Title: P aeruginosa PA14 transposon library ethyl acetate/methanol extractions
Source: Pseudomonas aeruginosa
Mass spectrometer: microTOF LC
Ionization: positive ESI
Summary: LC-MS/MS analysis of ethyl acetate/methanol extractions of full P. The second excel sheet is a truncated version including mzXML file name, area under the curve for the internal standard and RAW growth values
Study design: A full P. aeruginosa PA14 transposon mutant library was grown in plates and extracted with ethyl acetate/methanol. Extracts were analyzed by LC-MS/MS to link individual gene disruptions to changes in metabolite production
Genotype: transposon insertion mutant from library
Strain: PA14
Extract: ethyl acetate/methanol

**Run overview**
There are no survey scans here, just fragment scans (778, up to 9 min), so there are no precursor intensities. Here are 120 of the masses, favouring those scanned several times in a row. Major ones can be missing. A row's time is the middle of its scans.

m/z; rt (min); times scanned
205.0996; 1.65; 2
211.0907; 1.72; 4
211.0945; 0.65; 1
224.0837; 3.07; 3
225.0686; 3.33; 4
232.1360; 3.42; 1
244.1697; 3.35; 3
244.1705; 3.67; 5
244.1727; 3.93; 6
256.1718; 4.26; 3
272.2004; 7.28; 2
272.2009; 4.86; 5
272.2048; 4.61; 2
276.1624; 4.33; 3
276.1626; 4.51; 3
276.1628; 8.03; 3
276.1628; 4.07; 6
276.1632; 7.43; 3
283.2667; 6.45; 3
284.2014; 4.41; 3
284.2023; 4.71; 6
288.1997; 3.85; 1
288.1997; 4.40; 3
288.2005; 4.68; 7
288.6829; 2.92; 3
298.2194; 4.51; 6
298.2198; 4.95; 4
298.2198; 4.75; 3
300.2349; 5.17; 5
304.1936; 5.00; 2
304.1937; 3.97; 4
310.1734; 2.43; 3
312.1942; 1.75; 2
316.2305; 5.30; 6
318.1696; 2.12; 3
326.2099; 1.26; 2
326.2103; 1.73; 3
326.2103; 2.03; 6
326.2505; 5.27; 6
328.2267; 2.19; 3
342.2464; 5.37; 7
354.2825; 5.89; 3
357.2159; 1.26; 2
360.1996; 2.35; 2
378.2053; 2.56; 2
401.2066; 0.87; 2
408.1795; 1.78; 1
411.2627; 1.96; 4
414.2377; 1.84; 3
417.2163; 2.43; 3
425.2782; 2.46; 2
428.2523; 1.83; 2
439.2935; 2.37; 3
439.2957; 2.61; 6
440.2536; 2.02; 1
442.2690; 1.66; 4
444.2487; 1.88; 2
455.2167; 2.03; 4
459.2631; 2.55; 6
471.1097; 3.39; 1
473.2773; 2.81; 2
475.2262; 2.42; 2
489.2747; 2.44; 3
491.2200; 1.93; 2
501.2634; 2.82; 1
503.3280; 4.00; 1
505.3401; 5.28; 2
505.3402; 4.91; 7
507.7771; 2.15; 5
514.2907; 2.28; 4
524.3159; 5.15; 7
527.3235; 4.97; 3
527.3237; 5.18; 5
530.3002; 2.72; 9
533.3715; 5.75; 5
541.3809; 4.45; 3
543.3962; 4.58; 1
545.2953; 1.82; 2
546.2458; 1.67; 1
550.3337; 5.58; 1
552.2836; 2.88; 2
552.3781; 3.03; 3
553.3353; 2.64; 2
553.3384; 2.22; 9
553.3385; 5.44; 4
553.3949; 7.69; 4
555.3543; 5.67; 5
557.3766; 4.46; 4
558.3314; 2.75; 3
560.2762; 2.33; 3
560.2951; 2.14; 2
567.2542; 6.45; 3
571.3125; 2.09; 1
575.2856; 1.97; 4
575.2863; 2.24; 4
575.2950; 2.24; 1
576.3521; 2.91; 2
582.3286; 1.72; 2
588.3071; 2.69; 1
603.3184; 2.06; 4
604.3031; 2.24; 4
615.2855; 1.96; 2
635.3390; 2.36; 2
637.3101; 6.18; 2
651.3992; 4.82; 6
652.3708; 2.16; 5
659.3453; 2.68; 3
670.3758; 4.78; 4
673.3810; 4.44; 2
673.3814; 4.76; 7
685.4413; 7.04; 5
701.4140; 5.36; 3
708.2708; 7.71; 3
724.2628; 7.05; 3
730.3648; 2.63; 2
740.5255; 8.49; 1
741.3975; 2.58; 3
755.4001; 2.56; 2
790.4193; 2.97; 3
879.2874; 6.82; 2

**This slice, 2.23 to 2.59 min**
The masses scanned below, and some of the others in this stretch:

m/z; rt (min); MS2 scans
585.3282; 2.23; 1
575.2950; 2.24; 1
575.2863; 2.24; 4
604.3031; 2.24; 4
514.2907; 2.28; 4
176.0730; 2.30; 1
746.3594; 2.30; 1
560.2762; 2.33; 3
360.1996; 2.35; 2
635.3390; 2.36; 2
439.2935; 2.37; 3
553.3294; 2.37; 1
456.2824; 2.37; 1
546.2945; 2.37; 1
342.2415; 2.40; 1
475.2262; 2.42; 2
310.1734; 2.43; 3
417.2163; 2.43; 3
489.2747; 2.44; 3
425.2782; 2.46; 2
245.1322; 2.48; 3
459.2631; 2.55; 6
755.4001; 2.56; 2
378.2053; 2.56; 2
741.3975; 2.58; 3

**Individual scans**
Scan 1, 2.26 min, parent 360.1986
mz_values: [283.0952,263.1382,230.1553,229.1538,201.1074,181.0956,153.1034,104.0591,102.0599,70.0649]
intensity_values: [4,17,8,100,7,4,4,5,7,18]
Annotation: Likely formula C16H29N3O4S ([M+H]+, ion C16H30N3O4S+). A better scan would help confirm this. Estimated probability 0.77.
Possible structures for C16H29N3O4S [M+H]+ (probability): Met-Pro-Leu, CSCCC(N)C(=O)N1CCCC1C(=O)NC(CC(C)C)C(=O)O: 14%; Met-Pro-Ile, CCC(C)C(NC(=O)C1CCCN1C(=O)C(N)CCSC)C(=O)O: 12%; not listed: 74%

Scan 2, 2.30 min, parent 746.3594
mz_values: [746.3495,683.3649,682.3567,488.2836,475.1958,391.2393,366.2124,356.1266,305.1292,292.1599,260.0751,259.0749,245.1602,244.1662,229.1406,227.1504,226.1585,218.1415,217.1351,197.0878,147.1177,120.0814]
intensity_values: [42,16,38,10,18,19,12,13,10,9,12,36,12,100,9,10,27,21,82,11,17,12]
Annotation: Fragments: 244.1662 C11H22N3O3+, 226.1585 C16H20N+. Likely formula C35H51N7O9S ([M+H]+, ion C35H52N7O9S+). Estimated probability 0.87. Likely class: Polypeptides.
Possible structures for C35H51N7O9S [M+H]+ (probability): CS(=O)CCC(NC(=O)C1CCC(=O)N1)C(=O)N1CCCC1C(=O)NC(Cc1ccccc1)C(=O)N1CCCC1C(=O)NC(CCCCN)C(=O)O (in silico): 22%; not listed: 78%

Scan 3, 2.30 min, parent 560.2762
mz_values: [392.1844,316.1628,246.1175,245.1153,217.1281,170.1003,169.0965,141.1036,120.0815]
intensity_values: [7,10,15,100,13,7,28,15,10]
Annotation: Assigned product ions: 217.1281 C8H17N4O3+, 169.0965 C8H13N2O2+, 141.1036 C7H13N2O+, 120.0815 C8H10N+. [M+H]+ of C27H37N5O8; probably CC(N)C(=O)N1CCCC1C(=O)NC(Cc1ccccc1)C(=O)N1CCCC1C(=O)NC(CCC(=O)O)C(=O)O or a near isomer. Estimated probability 0.75. Likely class: Polypeptides.

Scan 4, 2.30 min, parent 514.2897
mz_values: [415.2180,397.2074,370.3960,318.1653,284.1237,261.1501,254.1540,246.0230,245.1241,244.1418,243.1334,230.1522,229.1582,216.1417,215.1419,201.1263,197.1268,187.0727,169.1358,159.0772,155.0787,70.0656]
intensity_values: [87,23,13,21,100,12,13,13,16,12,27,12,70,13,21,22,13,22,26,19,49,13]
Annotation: Likely formula C23H39N5O8 ([M+H]+, ion C23H40N5O8+). A better scan would help confirm this. Estimated probability 0.72.

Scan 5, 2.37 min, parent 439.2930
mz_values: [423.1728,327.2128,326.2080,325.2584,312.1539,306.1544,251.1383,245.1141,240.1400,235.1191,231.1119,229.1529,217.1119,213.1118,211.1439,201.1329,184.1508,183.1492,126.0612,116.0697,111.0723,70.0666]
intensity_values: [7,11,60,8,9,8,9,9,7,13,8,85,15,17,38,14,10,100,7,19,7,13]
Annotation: Peaks explained: 229.1529 C11H21N2O3+, 183.1492 C10H19N2O+. Best ion formula, uncertain: C22H39N4O5+. Estimated probability 0.56.

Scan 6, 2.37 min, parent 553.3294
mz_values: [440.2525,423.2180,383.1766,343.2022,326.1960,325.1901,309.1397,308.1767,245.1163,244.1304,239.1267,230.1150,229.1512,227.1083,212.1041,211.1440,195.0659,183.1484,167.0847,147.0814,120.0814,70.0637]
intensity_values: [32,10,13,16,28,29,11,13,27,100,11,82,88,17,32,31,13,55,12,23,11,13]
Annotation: Assigned ions: 212.1041 C9H14N3O3+, 211.1440 C11H19N2O2+, 183.1484 C10H19N2O+. Best ion formula, uncertain: C26H45N6O7+. Estimated probability 0.73.

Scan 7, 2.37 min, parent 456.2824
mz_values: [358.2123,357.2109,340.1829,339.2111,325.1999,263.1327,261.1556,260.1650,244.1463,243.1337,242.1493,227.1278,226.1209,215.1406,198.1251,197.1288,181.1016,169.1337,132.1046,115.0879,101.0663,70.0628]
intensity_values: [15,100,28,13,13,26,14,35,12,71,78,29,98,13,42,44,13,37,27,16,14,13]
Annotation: Best ion formula, uncertain: C21H38N5O6+. A better scan would help confirm this. Estimated probability 0.59.
Possible structures for C21H37N5O6 [M+H]+ (probability): CC(C)CC(NC(=O)C(CCC(N)=O)NC(=O)C1CCCN1C(=O)C(N)C(C)C)C(=O)O (in silico): 8%; CCC(C)C(NC(=O)C(CCC(N)=O)NC(=O)C1CCCN1C(=O)C(N)C(C)C)C(=O)O (in silico): 3%; not listed: 89%

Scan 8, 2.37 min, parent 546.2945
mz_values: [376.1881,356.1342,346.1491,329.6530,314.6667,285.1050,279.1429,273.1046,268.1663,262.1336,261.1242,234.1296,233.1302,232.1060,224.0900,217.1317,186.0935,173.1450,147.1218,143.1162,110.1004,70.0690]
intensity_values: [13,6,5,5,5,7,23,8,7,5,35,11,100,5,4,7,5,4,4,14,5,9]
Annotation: Tentatively CC(N)C(=O)NC(C(=O)N1CCCC1C(=O)NC(Cc1ccc(O)cc1)C(=O)N1CCCC1C(=O)O)C(C)C or a related isomer (C27H39N5O7, [M+H]+). Estimated probability 0.55. Likely class: Polypeptides. A better scan would help confirm this.

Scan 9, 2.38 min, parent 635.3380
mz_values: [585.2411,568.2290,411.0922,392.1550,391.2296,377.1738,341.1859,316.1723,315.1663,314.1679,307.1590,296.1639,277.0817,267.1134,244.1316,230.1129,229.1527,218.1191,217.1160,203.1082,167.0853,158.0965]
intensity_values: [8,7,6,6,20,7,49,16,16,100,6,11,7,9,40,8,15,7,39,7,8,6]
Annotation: Best ion formula, uncertain: C30H47N6O9+. A better scan would help confirm this. Estimated probability 0.72.

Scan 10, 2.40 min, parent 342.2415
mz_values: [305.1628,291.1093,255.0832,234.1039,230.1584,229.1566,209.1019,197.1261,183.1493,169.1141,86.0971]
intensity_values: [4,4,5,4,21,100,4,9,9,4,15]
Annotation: Fragment formulas: 183.1493 C10H19N2O+, 86.0971 C5H12N+. Tentatively diprotin A, CCC(C)C(N)C(=O)N1CCCC1C(=O)NC(C(=O)O)C(C)CC or a related isomer (C17H31N3O4, [M+H]+). Estimated probability 0.57. Likely class: Carboxylic acids and derivatives.
Possible structures for C17H31N3O4 [M+H]+ (probability): diprotin A, CCC(C)C(N)C(=O)N1CCCC1C(=O)NC(C(=O)O)C(C)CC: 34%; not listed: 66%

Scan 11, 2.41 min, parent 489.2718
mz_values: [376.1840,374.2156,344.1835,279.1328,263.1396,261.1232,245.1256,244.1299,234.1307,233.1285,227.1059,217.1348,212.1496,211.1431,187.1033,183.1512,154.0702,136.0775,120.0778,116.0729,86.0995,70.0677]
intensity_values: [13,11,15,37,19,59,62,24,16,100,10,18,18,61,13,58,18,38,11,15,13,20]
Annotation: Peaks explained: 261.1232 C14H17N2O3+, 233.1285 C13H17N2O2+, 211.1431 C11H19N2O2+, 183.1512 C10H19N2O+. Tentatively CC(C)CC(N)C(=O)N1CCCC1C(=O)NC(Cc1ccc(O)cc1)C(=O)N1CCCC1C(=O)O or a related isomer (C25H36N4O6, [M+H]+). Estimated probability 0.52. Likely class: Polypeptides.
Possible structures for C25H36N4O6 [M+H]+ (probability): CC(C)CC(N)C(=O)N1CCCC1C(=O)NC(Cc1ccc(O)cc1)C(=O)N1CCCC1C(=O)O: 18%; CCC(C)C(N)C(=O)N1CCCC1C(=O)NC(Cc1ccc(O)cc1)C(=O)N1CCCC1C(=O)O (in silico): 4%; not listed: 78%

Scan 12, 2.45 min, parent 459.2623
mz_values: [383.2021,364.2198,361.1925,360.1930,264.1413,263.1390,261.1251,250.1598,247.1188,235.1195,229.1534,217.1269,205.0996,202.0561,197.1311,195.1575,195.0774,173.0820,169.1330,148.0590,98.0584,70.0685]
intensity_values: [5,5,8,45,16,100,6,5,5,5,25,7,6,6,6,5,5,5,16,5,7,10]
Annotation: Best ion formula, uncertain: C24H35N4O5+. A better scan would help confirm this. Estimated probability 0.74.
Possible structures for C24H34N4O5 [M+H]+ (probability): CC(C)C(N)C(=O)N1CCCC1C(=O)N1CCCC1C(=O)NC(Cc1ccccc1)C(=O)O (in silico): 7%; CC(C)C(N)C(=O)N1CCCC1C(=O)NC(Cc1ccccc1)C(=O)N1CCCC1C(=O)O (in silico): 3%; not listed: 90%

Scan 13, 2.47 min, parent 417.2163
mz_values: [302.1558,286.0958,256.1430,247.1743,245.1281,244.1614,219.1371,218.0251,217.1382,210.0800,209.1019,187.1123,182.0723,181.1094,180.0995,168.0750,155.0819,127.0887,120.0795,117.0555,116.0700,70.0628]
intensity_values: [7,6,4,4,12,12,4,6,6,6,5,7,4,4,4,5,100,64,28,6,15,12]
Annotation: Fragments: 155.0819 C7H11N2O2+, 120.0795 C8H10N+. Best ion formula, uncertain: C21H29N4O5+. Estimated probability 0.57.
Possible structures for C21H28N4O5 [M+H]+ (probability): NC(Cc1ccccc1)C(=O)N1CCCC1C(=O)NCC(=O)N1CCCC1C(=O)O: 22%; NCC(=O)N1CCCC1C(=O)NC(Cc1ccccc1)C(=O)N1CCCC1C(=O)O (in silico): 3%; not listed: 75%

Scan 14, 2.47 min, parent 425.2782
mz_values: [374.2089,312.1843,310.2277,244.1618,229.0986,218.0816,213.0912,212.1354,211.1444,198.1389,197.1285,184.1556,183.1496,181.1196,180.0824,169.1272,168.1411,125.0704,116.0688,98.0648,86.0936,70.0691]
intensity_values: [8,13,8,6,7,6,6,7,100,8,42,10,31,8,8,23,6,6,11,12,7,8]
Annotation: Likely formula C21H36N4O5 ([M+H]+, ion C21H37N4O5+). A better scan would help confirm this. Estimated probability 0.90.
Possible structures for C21H36N4O5 [M+H]+ (probability): CC(C)CC(N)C(=O)N1CCCC1C(=O)NC(C(=O)N1CCCC1C(=O)O)C(C)C (in silico): 13%; CCC(C)C(N)C(=O)N1CCCC1C(=O)NC(C(=O)N1CCCC1C(=O)O)C(C)C (in silico): 4%; not listed: 83%

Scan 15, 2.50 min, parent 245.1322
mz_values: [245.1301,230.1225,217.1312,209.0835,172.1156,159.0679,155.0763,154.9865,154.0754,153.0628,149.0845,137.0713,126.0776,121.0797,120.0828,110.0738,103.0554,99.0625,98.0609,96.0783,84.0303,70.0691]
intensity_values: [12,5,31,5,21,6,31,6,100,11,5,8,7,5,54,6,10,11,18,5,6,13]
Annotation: Assigned ions: 217.1312 C13H17N2O+, 137.0713 C7H9N2O+, 103.0554 C8H7+, 98.0609 C5H8NO+. Likely formula C14H16N2O2 ([M+H]+, ion C14H17N2O2+). Estimated probability 0.87.

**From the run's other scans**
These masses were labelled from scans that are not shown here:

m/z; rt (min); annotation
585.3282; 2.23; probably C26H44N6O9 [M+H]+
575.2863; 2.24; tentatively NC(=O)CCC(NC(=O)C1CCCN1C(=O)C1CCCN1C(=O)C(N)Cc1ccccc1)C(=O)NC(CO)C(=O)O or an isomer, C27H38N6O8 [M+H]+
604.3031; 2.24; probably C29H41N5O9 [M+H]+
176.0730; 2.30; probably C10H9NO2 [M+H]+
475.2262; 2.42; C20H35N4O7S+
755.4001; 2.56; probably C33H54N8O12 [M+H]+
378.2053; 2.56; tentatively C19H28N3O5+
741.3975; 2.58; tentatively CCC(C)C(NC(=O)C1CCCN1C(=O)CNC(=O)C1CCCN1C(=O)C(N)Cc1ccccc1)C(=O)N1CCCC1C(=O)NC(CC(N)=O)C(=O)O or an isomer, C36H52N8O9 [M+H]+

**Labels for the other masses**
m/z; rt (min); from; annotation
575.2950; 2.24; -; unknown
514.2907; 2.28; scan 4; probably C23H39N5O8 [M+H]+
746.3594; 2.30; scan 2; probably C35H51N7O9S [M+H]+
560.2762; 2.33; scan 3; likely CC(N)C(=O)N1CCCC1C(=O)NC(Cc1ccccc1)C(=O)N1CCCC1C(=O)NC(CCC(=O)O)C(=O)O or an isomer, C27H37N5O8 [M+H]+
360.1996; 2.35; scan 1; probably C16H29N3O4S [M+H]+
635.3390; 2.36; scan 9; tentatively C30H47N6O9+
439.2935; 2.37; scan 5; tentatively C22H39N4O5+
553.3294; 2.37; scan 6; tentatively C26H45N6O7+
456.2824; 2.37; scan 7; tentatively C21H38N5O6+
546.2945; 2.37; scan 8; tentatively CC(N)C(=O)NC(C(=O)N1CCCC1C(=O)NC(Cc1ccc(O)cc1)C(=O)N1CCCC1C(=O)O)C(C)C or an isomer, C27H39N5O7 [M+H]+
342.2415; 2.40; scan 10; tentatively diprotin A or an isomer, C17H31N3O4 [M+H]+
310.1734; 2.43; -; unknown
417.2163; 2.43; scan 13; tentatively C21H29N4O5+
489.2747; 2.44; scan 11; tentatively CC(C)CC(N)C(=O)N1CCCC1C(=O)NC(Cc1ccc(O)cc1)C(=O)N1CCCC1C(=O)O or an isomer, C25H36N4O6 [M+H]+
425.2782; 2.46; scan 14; probably C21H36N4O5 [M+H]+
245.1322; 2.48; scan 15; probably C14H16N2O2 [M+H]+
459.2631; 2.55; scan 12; tentatively C24H35N4O5+